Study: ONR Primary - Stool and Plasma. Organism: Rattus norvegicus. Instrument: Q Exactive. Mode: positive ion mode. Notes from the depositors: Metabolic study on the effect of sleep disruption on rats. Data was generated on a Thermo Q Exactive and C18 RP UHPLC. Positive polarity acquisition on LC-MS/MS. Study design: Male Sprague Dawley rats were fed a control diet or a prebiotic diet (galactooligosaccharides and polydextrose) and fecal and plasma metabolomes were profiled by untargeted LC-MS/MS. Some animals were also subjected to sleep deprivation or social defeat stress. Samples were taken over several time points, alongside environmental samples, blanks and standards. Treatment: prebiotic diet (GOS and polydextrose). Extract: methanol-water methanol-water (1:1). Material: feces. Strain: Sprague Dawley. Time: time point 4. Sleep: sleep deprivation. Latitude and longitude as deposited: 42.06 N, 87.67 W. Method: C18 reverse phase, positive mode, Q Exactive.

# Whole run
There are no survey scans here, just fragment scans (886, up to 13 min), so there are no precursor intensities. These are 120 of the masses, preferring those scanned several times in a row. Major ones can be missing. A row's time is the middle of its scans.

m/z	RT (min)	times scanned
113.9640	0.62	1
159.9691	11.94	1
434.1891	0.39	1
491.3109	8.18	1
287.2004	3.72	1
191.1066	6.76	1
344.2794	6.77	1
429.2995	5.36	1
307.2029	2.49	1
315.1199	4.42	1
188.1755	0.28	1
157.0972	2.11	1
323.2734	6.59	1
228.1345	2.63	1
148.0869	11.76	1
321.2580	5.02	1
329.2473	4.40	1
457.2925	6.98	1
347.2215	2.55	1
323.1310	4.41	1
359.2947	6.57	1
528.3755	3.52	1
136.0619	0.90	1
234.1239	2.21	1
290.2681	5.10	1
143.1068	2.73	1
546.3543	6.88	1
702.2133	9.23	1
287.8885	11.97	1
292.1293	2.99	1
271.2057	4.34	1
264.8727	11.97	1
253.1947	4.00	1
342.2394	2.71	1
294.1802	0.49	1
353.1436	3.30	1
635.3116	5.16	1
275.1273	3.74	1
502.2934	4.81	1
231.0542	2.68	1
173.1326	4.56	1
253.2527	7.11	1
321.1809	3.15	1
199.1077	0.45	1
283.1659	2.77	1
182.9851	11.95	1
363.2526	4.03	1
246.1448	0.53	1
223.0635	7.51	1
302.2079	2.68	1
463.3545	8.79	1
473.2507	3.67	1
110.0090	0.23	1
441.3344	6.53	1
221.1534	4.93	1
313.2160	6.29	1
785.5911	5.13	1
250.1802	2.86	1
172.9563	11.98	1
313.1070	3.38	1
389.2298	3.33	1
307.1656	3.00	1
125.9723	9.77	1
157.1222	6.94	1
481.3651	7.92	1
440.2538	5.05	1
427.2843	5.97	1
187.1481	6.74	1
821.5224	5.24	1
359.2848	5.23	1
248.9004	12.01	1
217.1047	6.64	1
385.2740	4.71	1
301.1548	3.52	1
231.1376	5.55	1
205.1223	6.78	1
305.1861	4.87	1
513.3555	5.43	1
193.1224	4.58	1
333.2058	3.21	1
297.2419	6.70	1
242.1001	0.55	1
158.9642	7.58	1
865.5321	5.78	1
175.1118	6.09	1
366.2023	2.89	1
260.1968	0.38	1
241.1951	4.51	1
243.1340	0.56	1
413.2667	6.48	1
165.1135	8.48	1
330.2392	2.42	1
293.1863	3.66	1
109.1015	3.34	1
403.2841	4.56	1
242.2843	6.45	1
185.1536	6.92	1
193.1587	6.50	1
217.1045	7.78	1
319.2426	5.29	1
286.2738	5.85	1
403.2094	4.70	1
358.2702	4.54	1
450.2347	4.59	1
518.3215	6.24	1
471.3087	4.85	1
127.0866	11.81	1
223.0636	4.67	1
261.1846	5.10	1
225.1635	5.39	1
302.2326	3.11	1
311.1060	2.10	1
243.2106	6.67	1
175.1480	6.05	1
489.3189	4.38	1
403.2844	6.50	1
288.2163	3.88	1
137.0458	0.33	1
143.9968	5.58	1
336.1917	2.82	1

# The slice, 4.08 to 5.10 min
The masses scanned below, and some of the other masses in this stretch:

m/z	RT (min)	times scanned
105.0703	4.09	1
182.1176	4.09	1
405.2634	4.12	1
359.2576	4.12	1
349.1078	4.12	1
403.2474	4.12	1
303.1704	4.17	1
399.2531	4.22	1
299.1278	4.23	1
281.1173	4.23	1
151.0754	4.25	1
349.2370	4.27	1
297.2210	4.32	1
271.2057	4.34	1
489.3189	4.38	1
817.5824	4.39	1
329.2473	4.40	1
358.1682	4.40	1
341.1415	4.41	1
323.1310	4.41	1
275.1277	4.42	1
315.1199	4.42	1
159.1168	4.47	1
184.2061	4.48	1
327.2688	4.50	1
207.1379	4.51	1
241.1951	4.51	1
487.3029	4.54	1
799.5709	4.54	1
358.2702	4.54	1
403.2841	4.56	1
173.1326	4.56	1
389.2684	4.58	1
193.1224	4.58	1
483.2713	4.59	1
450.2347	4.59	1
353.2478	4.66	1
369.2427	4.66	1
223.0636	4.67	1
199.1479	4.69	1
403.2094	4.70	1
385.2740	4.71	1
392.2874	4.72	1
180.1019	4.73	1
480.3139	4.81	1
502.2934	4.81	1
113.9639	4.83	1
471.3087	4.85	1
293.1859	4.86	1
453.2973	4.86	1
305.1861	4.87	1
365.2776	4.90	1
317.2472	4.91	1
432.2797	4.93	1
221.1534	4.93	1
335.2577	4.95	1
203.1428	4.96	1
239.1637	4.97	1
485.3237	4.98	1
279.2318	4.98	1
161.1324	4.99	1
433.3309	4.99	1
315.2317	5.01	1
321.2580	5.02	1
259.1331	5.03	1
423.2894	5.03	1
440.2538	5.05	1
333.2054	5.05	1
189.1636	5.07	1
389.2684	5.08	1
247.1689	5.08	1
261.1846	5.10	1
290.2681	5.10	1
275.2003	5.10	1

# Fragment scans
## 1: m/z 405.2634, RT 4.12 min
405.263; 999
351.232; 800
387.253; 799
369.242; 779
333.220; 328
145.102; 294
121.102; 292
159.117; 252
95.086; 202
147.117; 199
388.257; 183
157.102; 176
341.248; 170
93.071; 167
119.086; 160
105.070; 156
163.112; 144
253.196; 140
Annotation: Ion C24H37O5+, likely [M+H]+ of C24H36O5; structure open. Class: Steroids and steroid derivatives.
Fragment ions: 405.263: C24H37O5+ precursor | 387.253: C24H35O4+ (loss of H2O) | 369.242: C24H33O3+ (loss of 2 H2O) | 351.232: C24H31O2+ (loss of 3 H2O) | 341.248: C23H33O2+ (loss of CH2O2 + H2O) | 253.196: C19H25+ | 163.112: C11H15O+ | 159.117: C12H15+ | 157.102: C12H13+ | 147.117: C11H15+ | 145.102: C11H13+ | 121.102: C9H13+ | 119.086: C9H11+ | 105.070: C8H9+ | 95.086: C7H11+ | 93.071: C7H9+
Chance of each structure for C24H36O5 [M+H]+: 12alpha-hydroxy-3,7-diketocholanic acid, CC(CCC(=O)O)C1CCC2C3C(=O)CC4CC(=O)CCC4(C)C3CC(O)C12C: 0.15 | 3alpha,12alpha-Dihydroxy-6-oxo-5beta-chol-7-en-24-oic Acid, CC(CCC(=O)O)C1CCC2C3=CC(=O)C4CC(O)CCC4(C)C3CC(O)C21C: 0.09 | 6,7-diketolithocholic acid, CC(CCC(=O)O)C1CCC2C3C(=O)C(=O)C4CC(O)CCC4(C)C3CCC12C: 0.04 | 3alpha-Hydroxy-1,7-dioxo-5beta-cholan-24-oic Acid, CC(CCC(=O)O)C1CCC2C3C(=O)CC4CC(O)CC(=O)C4(C)C3CCC12C: 0.04 | 2beta,3beta-Dihydroxy-6-oxo-5alpha-chol-7-en-24-oic acid, CC(CCC(=O)O)C1CCC2C3=CC(=O)C4CC(O)C(O)CC4(C)C3CCC21C: 0.03 | other: 0.65

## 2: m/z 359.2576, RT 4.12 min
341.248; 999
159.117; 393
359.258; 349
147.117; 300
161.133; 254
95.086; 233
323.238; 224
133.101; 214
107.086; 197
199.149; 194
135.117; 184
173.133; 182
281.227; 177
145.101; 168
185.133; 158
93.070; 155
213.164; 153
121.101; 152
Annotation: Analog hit: Muricholic acid | CC(CCC(=O)O)C1CCC2C3C(O)C(O)C4CC(O)CCC4(C)C3CCC12C | [M+H-2H2O]+ | delta -14.0157 | -CH2. Ion formula C23H35O3+. The formula is firmer than the structure.
Fragment ions: 359.258: C23H35O3+ precursor | 341.248: C23H33O2+ (loss of H2O) | 323.238: C23H31O+ (loss of 2 H2O) | 213.164: C16H21+ | 199.149: C15H19+ | 185.133: C14H17+ | 173.133: C13H17+ | 161.133: C12H17+ | 159.117: C12H15+ | 147.117: C11H15+ | 145.101: C11H13+ | 135.117: C10H15+ | 133.101: C10H13+ | 121.101: C9H13+ | 107.086: C8H11+ | 95.086: C7H11+ | 93.070: C7H9+

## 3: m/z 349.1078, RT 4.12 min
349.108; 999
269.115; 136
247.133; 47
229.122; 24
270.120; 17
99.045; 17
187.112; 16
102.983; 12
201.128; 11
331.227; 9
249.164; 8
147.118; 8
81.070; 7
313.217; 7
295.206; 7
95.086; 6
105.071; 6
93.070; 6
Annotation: Ion C16H22NaO5S+, likely [M+Na]+ of C16H22O5S; structure open.
Fragment ions: 349.108: C16H22NaO5S+ precursor | 269.115: C15H18NaO3+ (loss of CH4O2S) | 247.133: C15H19O3+ | 229.122: C15H17O2+ | 201.128: C14H17O+ | 187.112: C13H15O+ | 147.118: C11H15+ | 105.071: C8H9+ | 102.983: CH4NaO2S+ | 99.045: C5H7O2+ | 95.086: C7H11+ | 93.070: C7H9+ | 81.070: C6H9+

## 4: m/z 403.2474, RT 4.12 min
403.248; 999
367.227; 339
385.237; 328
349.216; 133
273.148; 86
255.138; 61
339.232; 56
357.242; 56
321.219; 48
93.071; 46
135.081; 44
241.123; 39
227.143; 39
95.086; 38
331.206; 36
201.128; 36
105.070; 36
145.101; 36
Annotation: Ion formula C24H35O5+; adduct and structure open. Class: Steroids and steroid derivatives.
Fragment ions: 403.248: C24H35O5+ precursor | 367.227: C24H31O3+ (loss of 2 H2O) | 349.216: C24H29O2+ (loss of 3 H2O) | 339.232: C23H31O2+ (loss of CH2O2 + H2O) | 331.206: C24H27O+ | 273.148: C17H21O3+ | 241.123: C16H17O2+ | 227.143: C16H19O+ | 201.128: C14H17O+ | 145.101: C11H13+ | 135.081: C9H11O+ | 105.070: C8H9+ | 95.086: C7H11+ | 93.071: C7H9+

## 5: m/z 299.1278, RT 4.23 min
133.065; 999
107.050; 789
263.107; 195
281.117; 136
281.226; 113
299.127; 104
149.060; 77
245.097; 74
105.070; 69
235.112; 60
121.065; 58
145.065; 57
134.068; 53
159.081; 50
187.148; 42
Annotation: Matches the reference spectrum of Enterolactone. Formula C18H18O4, ion [M+H]+, structure O=C1OCC(Cc2cccc(O)c2)C1Cc1cccc(O)c1. Class: Lignans, neolignans and related compounds / Furanoid lignans.
Fragment ions: 299.127: C18H19O4+ precursor | 281.117: C18H17O3+ (loss of H2O) | 263.107: C18H15O2+ (loss of 2 H2O) | 245.097: C18H13O+ (loss of 3 H2O) | 235.112: C17H15O+ (loss of CH2O2 + H2O) | 159.081: C11H11O+ | 149.060: C9H9O2+ | 145.065: C10H9O+ | 133.065: C9H9O+ | 121.065: C8H9O+ | 107.050: C7H7O+ from *Cc1cccc(O)c1 | 105.070: C8H9+

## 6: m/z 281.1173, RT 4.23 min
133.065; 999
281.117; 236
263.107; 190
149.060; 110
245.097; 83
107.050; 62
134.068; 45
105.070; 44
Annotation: Elutes with scan 5, and the two masses fit one molecule, C18H18O4, as [M+H]+ there and [M+H-H2O]+ here. The ion is then C18H17O3+.
Fragment ions: 281.117: C18H17O3+ precursor | 263.107: C18H15O2+ (loss of H2O) | 245.097: C18H13O+ (loss of 2 H2O) | 149.060: C9H9O2+ | 133.065: C9H9O+ | 107.050: C7H7O+ | 105.070: C8H9+

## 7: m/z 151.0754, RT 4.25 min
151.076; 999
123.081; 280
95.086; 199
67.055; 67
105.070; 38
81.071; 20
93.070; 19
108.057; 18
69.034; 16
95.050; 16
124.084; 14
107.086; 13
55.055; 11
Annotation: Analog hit: 4-Methylcatechol | Cc1ccc(O)c(O)c1 | [M+H]+ | delta +26.0157 | +C2H2. Likely C9H10O2, observed as [M+H]+. Likely change: C2H2 more (two carbons and a double bond). The link is tentative.
Fragment ions: 151.076: C9H11O2+ precursor | 123.081: C8H11O+ (loss of CO) | 107.086: C8H11+ (loss of CO2) | 105.070: C8H9+ (loss of CH2O2) | 95.086: C7H11+ (loss of C2O2) | 95.050: C6H7O+ (loss of C3H4O) | 93.070: C7H9+ (loss of C2H2O2) | 81.071: C6H9+ (loss of C3H2O2) | 69.034: C4H5O+ (loss of C5H6O) | 67.055: C5H7+ (loss of C4H4O2) | 55.055: C4H7+ (loss of C5H4O2)

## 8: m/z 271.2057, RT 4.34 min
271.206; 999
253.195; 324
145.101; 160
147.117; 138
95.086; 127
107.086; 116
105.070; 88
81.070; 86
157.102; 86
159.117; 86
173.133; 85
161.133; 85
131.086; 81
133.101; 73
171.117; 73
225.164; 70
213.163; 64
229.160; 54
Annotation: Ion formula C19H27O+; adduct and structure open. Class: Steroids and steroid derivatives.
Fragment ions: 271.206: C19H27O+ precursor | 253.195: C19H25+ (loss of H2O) | 229.160: C16H21O+ (loss of C3H6) | 225.164: C17H21+ (loss of C2H6O) | 213.163: C16H21+ (loss of C3H6O) | 173.133: C13H17+ (loss of C6H10O) | 171.117: C13H15+ | 161.133: C12H17+ | 159.117: C12H15+ | 157.102: C12H13+ | 147.117: C11H15+ | 145.101: C11H13+ | 133.101: C10H13+ | 131.086: C10H11+ | 107.086: C8H11+ | 105.070: C8H9+ | 95.086: C7H11+ | 81.070: C6H9+

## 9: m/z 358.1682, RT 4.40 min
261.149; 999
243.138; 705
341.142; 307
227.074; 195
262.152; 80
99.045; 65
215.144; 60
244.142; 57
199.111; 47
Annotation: Ion formula C17H28NO5S+; adduct and structure open.
Fragment ions: 341.142: C17H25O5S+ (loss of NH3) | 261.149: C16H21O3+ | 243.138: C16H19O2+ | 227.074: C11H15O3S+ | 215.144: C15H19O+ | 199.111: C14H15O+ | 99.045: C5H7O2+

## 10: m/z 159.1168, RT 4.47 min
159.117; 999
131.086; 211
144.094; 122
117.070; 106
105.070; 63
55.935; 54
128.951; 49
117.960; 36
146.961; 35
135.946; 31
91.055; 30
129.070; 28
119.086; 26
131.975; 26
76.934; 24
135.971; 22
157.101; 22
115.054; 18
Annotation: Ion formula C12H15+; adduct and structure open.
Fragment ions: 159.117: C12H15+ precursor | 144.094: C11H12+• | 131.086: C10H11+ (loss of C2H4) | 129.070: C10H9+ (loss of C2H6) | 119.086: C9H11+ (loss of C3H4) | 117.070: C9H9+ (loss of C3H6) | 115.054: C9H7+ (loss of C3H8) | 105.070: C8H9+ (loss of C4H6) | 91.055: C7H7+ (loss of C5H8)
Chance of each structure for C12H16O [M+H-H2O]+: 4,6-dimethyl-1,2,3,4-tetrahydronaphthalen-1-ol, Cc1ccc2c(c1)C(C)CCC2O: 0.09 | 1,6-dimethyl-3,4-dihydro-2H-naphthalen-1-ol, Cc1ccc2c(c1)CCCC2(C)O: 0.09 | 4,5-dimethyl-1,2,3,4-tetrahydronaphthalen-1-ol, Cc1cccc2c1C(C)CCC2O: 0.05 | 2,2,5-trimethyl-1,3-dihydroinden-1-ol, Cc1ccc2c(c1)CC(C)(C)C2O: 0.03 | other: 0.74

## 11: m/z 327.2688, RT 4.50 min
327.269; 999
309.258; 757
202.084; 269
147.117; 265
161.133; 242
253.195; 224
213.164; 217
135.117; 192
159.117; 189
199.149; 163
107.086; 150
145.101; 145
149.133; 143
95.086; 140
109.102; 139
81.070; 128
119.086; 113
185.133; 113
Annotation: Ion formula C23H35O+; adduct and structure open. Class: Steroids and steroid derivatives.
Fragment ions: 327.269: C23H35O+ precursor | 309.258: C23H33+ (loss of H2O) | 253.195: C19H25+ (loss of C4H10O) | 213.164: C16H21+ | 199.149: C15H19+ | 185.133: C14H17+ | 161.133: C12H17+ | 159.117: C12H15+ | 149.133: C11H17+ | 147.117: C11H15+ | 145.101: C11H13+ | 135.117: C10H15+ | 119.086: C9H11+ | 109.102: C8H13+ | 107.086: C8H11+ | 95.086: C7H11+ | 81.070: C6H9+
Chance of each structure for C23H34O [M+H]+: C=C1C=CCC23CCC4C(CCC5CC(O)CCC54C)C2CCC13: 0.07 | C#CC(C)C1CCC2C3CC=C4CC(O)CCC4(C)C3CCC12C: 0.06 | CC1CC(O)CC2CCC3=C4CCC5CCCCC5C4=CCC3C12: 0.03 | other: 0.84

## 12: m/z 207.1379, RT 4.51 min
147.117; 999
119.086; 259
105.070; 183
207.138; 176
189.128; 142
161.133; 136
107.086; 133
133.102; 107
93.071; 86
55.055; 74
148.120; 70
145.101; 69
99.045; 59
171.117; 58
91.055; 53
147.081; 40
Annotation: Ion formula C13H19O2+; adduct and structure open.
Fragment ions: 207.138: C13H19O2+ precursor | 189.128: C13H17O+ (loss of H2O) | 171.117: C13H15+ (loss of 2 H2O) | 161.133: C12H17+ (loss of CH2O2) | 147.117: C11H15+ (loss of C2H4O2) | 147.081: C10H11O+ (loss of C3H8O) | 145.101: C11H13+ (loss of C2H6O2) | 133.102: C10H13+ (loss of C3H6O2) | 119.086: C9H11+ (loss of C4H8O2) | 107.086: C8H11+ | 105.070: C8H9+ | 99.045: C5H7O2+ | 93.071: C7H9+ | 91.055: C7H7+ | 55.055: C4H7+

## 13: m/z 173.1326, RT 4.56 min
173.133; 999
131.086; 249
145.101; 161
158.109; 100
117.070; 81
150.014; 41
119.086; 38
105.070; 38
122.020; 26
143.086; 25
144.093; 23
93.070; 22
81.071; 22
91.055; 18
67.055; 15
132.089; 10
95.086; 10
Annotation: Ion formula C13H17+; adduct and structure open.
Fragment ions: 173.133: C13H17+ precursor | 158.109: C12H14+• | 145.101: C11H13+ (loss of C2H4) | 143.086: C11H11+ (loss of C2H6) | 131.086: C10H11+ (loss of C3H6) | 119.086: C9H11+ (loss of C4H6) | 117.070: C9H9+ (loss of C4H8) | 105.070: C8H9+ (loss of C5H8) | 95.086: C7H11+ (loss of C6H6) | 93.070: C7H9+ (loss of C6H8) | 91.055: C7H7+ (loss of C6H10) | 81.071: C6H9+ (loss of C7H8) | 67.055: C5H7+

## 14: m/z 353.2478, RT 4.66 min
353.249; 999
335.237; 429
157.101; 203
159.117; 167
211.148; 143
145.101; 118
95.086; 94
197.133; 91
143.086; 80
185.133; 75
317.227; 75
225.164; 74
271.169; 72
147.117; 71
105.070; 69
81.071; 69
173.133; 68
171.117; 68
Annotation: Ion formula C24H33O2+; adduct and structure open. Class: Steroids and steroid derivatives.
Fragment ions: 353.249: C24H33O2+ precursor | 335.237: C24H31O+ (loss of H2O) | 317.227: C24H29+ (loss of 2 H2O) | 271.169: C18H23O2+ (loss of C6H10) | 225.164: C17H21+ | 211.148: C16H19+ | 197.133: C15H17+ | 185.133: C14H17+ | 173.133: C13H17+ | 171.117: C13H15+ | 159.117: C12H15+ | 157.101: C12H13+ | 147.117: C11H15+ | 145.101: C11H13+ | 143.086: C11H11+ | 105.070: C8H9+ | 95.086: C7H11+ | 81.071: C6H9+

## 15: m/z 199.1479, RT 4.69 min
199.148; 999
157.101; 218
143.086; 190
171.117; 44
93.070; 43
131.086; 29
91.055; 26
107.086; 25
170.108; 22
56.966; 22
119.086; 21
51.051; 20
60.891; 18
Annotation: Ion formula C15H19+; adduct and structure open.
Fragment ions: 199.148: C15H19+ precursor | 171.117: C13H15+ (loss of C2H4) | 170.108: C13H14+• | 157.101: C12H13+ (loss of C3H6) | 143.086: C11H11+ (loss of C4H8) | 131.086: C10H11+ (loss of C5H8) | 119.086: C9H11+ (loss of C6H8) | 107.086: C8H11+ (loss of C7H8) | 93.070: C7H9+ | 91.055: C7H7+

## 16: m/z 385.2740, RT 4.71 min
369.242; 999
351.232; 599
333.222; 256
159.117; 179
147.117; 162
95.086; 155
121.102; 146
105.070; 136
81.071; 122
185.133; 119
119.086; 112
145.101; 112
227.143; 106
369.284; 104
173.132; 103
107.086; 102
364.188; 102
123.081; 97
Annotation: Tentative composition C25H37O3+.
Fragment ions: 369.242: C24H33O3+ (loss of CH4) | 351.232: C24H31O2+ | 333.222: C24H29O+ | 227.143: C16H19O+ | 185.133: C14H17+ | 173.132: C13H17+ | 159.117: C12H15+ | 147.117: C11H15+ | 145.101: C11H13+ | 123.081: C8H11O+ | 121.102: C9H13+ | 119.086: C9H11+ | 107.086: C8H11+ | 105.070: C8H9+ | 95.086: C7H11+ | 81.071: C6H9+

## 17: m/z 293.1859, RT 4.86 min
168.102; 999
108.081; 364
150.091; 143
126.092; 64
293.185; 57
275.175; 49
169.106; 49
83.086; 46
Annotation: Ion formula C16H25N2O3+; adduct and structure open.
Fragment ions: 293.185: C16H25N2O3+ precursor | 168.102: C9H14NO2+ | 150.091: C9H12NO+ | 126.092: C7H12NO+ | 108.081: C7H10N+ | 83.086: C6H11+

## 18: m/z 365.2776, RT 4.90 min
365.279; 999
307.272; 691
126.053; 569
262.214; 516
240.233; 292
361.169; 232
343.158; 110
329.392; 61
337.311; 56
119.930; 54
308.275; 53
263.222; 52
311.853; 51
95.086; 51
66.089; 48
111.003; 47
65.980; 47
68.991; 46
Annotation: Lauramidopropyl betaine, CCCCCCCCCCCC(=O)NCCC[N+](C)(C)CC(=O)[O-] or a close isomer (C19H38N2O3, [M+Na]+). Class: Carboxylic acids and derivatives.
Fragment ions: 365.279: C19H38N2NaO3+ precursor | 307.272: C17H36N2NaO+ (loss of C2H2O2) | 262.214: C15H29NNaO+ | 240.233: C15H30NO+ | 126.053: C4H9NNaO2+ | 95.086: C7H11+

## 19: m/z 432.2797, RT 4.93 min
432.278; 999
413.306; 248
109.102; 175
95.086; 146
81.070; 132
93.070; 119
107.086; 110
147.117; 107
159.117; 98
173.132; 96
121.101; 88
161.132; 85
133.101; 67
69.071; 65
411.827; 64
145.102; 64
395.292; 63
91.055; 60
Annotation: Ion C24H40NaO5+, likely [M+Na]+ of C24H40O5; structure open. The selected precursor is its M+1 isotope peak.

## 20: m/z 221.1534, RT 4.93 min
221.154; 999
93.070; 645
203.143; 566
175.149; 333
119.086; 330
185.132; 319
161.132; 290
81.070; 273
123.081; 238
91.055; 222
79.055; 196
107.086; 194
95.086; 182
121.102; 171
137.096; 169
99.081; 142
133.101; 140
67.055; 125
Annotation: Ion formula C14H21O2+; adduct and structure open.
Fragment ions: 221.154: C14H21O2+ precursor | 203.143: C14H19O+ (loss of H2O) | 185.132: C14H17+ (loss of 2 H2O) | 175.149: C13H19+ (loss of CH2O2) | 161.132: C12H17+ (loss of C2H4O2) | 137.096: C9H13O+ (loss of C5H8O) | 133.101: C10H13+ (loss of C4H8O2) | 123.081: C8H11O+ (loss of C6H10O) | 121.102: C9H13+ | 119.086: C9H11+ | 107.086: C8H11+ | 99.081: C6H11O+ | 95.086: C7H11+ | 93.070: C7H9+ | 91.055: C7H7+ | 81.070: C6H9+ | 79.055: C6H7+ | 67.055: C5H7+

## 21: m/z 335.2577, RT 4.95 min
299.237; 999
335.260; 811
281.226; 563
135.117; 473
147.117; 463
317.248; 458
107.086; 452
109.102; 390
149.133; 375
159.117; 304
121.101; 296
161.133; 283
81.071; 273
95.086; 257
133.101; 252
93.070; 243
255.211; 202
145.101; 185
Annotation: Tentative: 11-Keto-pregnanediol (C21H34O3, [M+H]+), CC(O)C1CCC2C3CCC4CC(O)CCC4(C)C3C(=O)CC12C, or a close isomer. Belongs to Lipids and lipid-like molecules > Steroids and steroid derivatives.
Fragment ions: 335.260: C21H35O3+ precursor | 317.248: C21H33O2+ (loss of H2O) | 299.237: C21H31O+ (loss of 2 H2O) | 281.226: C21H29+ (loss of 3 H2O) | 255.211: C19H27+ | 161.133: C12H17+ | 159.117: C12H15+ | 149.133: C11H17+ | 147.117: C11H15+ | 145.101: C11H13+ | 135.117: C10H15+ | 133.101: C10H13+ | 121.101: C9H13+ | 109.102: C8H13+ | 107.086: C8H11+ | 95.086: C7H11+

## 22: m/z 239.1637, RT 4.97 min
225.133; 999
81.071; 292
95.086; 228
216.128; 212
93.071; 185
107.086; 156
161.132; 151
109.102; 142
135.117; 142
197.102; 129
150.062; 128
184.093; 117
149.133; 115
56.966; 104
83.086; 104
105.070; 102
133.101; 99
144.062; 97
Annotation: Tentative composition C14H23O3+.

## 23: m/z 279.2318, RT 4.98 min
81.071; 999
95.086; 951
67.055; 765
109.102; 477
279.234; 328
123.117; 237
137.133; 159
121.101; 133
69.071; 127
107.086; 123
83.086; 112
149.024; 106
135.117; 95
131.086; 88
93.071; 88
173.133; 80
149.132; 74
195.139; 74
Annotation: Ion formula C18H31O2+; adduct and structure open. Class: Fatty Acyls.
Fragment ions: 279.234: C18H31O2+ precursor | 195.139: C12H19O2+ (loss of C6H12) | 149.132: C11H17+ | 137.133: C10H17+ | 135.117: C10H15+ | 131.086: C10H11+ | 123.117: C9H15+ | 121.101: C9H13+ | 109.102: C8H13+ | 107.086: C8H11+ | 95.086: C7H11+ | 93.071: C7H9+ | 83.086: C6H11+ | 81.071: C6H9+ | 69.071: C5H9+ | 67.055: C5H7+

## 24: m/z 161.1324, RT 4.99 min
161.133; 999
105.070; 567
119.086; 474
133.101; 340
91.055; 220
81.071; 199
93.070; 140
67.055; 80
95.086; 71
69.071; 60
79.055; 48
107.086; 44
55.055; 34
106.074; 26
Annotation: Ion formula C12H17+; adduct and structure open.
Fragment ions: 161.133: C12H17+ precursor | 133.101: C10H13+ (loss of C2H4) | 119.086: C9H11+ (loss of C3H6) | 107.086: C8H11+ (loss of C4H6) | 105.070: C8H9+ (loss of C4H8) | 95.086: C7H11+ (loss of C5H6) | 93.070: C7H9+ (loss of C5H8) | 91.055: C7H7+ (loss of C5H10) | 81.071: C6H9+ (loss of C6H8) | 79.055: C6H7+ (loss of C6H10) | 69.071: C5H9+ (loss of C7H8) | 67.055: C5H7+ (loss of C7H10) | 55.055: C4H7+

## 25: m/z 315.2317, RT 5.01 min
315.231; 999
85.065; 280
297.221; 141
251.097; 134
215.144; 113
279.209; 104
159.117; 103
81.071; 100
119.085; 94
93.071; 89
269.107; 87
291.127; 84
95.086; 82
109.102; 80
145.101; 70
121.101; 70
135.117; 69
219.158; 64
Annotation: Ion formula C21H31O2+; adduct and structure open. Class: Steroids and steroid derivatives.
Fragment ions: 315.231: C21H31O2+ precursor | 215.144: C15H19O+ | 159.117: C12H15+ | 145.101: C11H13+ | 135.117: C10H15+ | 121.101: C9H13+ | 119.085: C9H11+ | 109.102: C8H13+ | 95.086: C7H11+ | 93.071: C7H9+ | 85.065: C5H9O+ | 81.071: C6H9+

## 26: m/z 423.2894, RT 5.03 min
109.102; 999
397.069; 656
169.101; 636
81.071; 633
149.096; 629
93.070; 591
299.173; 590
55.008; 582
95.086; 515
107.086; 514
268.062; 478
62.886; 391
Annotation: Tentative composition C28H39O3+.
Fragment ions: 169.101: C13H13+ | 149.096: C10H13O+ | 109.102: C8H13+ | 107.086: C8H11+ | 95.086: C7H11+ | 93.070: C7H9+ | 81.071: C6H9+

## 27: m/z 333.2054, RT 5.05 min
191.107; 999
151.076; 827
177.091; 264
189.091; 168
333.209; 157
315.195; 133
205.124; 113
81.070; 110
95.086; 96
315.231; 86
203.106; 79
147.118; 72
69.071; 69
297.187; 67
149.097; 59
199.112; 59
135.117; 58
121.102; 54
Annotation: Ion formula C20H29O4+; adduct and structure open.
Fragment ions: 333.209: C20H29O4+ precursor | 205.124: C13H17O2+ | 203.106: C13H15O2+ | 199.112: C14H15O+ | 191.107: C12H15O2+ | 189.091: C12H13O2+ | 177.091: C11H13O2+ | 151.076: C9H11O2+ | 149.097: C10H13O+ | 135.117: C10H15+ | 121.102: C9H13+ | 95.086: C7H11+ | 81.070: C6H9+ | 69.071: C5H9+

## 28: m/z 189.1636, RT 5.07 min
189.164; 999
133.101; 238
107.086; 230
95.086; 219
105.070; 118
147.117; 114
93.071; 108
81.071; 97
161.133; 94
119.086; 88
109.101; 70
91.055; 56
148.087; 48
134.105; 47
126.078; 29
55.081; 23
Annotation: Ion formula C14H21+; adduct and structure open.
Fragment ions: 189.164: C14H21+ precursor | 161.133: C12H17+ (loss of C2H4) | 147.117: C11H15+ (loss of C3H6) | 133.101: C10H13+ (loss of C4H8) | 119.086: C9H11+ (loss of C5H10) | 109.101: C8H13+ (loss of C6H8) | 107.086: C8H11+ (loss of C6H10) | 105.070: C8H9+ (loss of C6H12) | 95.086: C7H11+ (loss of C7H10) | 93.071: C7H9+ (loss of C7H12) | 91.055: C7H7+ (loss of C7H14) | 81.071: C6H9+

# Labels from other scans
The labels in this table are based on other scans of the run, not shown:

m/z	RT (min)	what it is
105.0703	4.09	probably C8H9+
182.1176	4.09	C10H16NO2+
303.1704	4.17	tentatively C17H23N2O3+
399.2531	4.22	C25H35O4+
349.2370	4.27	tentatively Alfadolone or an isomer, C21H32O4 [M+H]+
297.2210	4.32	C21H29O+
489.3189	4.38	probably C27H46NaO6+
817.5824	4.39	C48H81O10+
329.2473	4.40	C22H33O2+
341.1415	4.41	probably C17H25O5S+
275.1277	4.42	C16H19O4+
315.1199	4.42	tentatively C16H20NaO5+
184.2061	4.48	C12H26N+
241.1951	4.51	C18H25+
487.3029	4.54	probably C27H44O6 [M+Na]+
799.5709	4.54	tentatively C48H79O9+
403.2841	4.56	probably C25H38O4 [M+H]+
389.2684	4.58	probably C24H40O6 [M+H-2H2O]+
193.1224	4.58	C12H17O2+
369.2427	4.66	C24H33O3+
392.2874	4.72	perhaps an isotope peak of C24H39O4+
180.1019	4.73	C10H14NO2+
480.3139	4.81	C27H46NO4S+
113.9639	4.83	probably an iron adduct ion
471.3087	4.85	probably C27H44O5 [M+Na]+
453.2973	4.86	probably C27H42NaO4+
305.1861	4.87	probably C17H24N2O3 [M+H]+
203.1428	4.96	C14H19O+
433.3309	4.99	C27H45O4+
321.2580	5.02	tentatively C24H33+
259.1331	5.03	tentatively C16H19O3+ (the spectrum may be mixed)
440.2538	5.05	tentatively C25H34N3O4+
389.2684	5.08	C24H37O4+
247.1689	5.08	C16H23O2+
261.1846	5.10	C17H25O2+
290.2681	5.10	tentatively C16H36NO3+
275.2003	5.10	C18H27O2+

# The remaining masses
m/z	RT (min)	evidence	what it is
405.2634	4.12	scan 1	probably C24H36O5 [M+H]+
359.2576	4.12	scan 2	C23H35O3+
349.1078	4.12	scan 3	probably C16H22O5S [M+Na]+
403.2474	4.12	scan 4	C24H35O5+
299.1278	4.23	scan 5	putatively Enterolactone, C18H18O4 [M+H]+
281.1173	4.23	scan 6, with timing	probably [M+H-H2O]+ of the molecule that gives 299.1278 (putatively Enterolactone)
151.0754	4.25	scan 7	probably C9H10O2 [M+H]+
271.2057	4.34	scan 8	C19H27O+
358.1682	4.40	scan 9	C17H28NO5S+
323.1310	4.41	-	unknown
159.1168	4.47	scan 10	C12H15+
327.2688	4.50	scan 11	C23H35O+
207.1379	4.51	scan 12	C13H19O2+
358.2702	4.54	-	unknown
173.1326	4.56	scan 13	C13H17+
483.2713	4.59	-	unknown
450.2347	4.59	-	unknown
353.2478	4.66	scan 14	C24H33O2+
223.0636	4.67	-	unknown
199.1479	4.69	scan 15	C15H19+
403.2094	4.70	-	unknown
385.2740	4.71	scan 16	tentatively C25H37O3+
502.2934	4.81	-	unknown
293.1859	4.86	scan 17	C16H25N2O3+
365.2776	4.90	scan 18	Lauramidopropyl betaine or an isomer, C19H38N2O3 [M+Na]+, usually a lab contaminant
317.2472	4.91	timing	probably [M+H-H2O]+ of the molecule that gives 335.2577 (tentatively 11-Keto-pregnanediol or an isomer)
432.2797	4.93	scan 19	perhaps an isotope peak of C24H40NaO5+
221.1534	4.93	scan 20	C14H21O2+
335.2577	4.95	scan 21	tentatively 11-Keto-pregnanediol or an isomer, C21H34O3 [M+H]+
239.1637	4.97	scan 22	tentatively C14H23O3+
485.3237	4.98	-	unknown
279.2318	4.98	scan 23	C18H31O2+
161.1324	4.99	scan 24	C12H17+
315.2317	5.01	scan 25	C21H31O2+
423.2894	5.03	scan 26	tentatively C28H39O3+
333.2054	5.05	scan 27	C20H29O4+
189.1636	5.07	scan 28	C14H21+

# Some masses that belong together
- At 4.23 min, 2 masses probably come from one molecule, putatively Enterolactone (C18H18O4): 299.1278 [M+H]+ and 281.1173 [M+H-H2O]+.
- At 4.95 min, 2 masses probably come from one molecule, tentatively 11-Keto-pregnanediol or an isomer (C21H34O3): 335.2577 [M+H]+ and 317.2472 [M+H-H2O]+.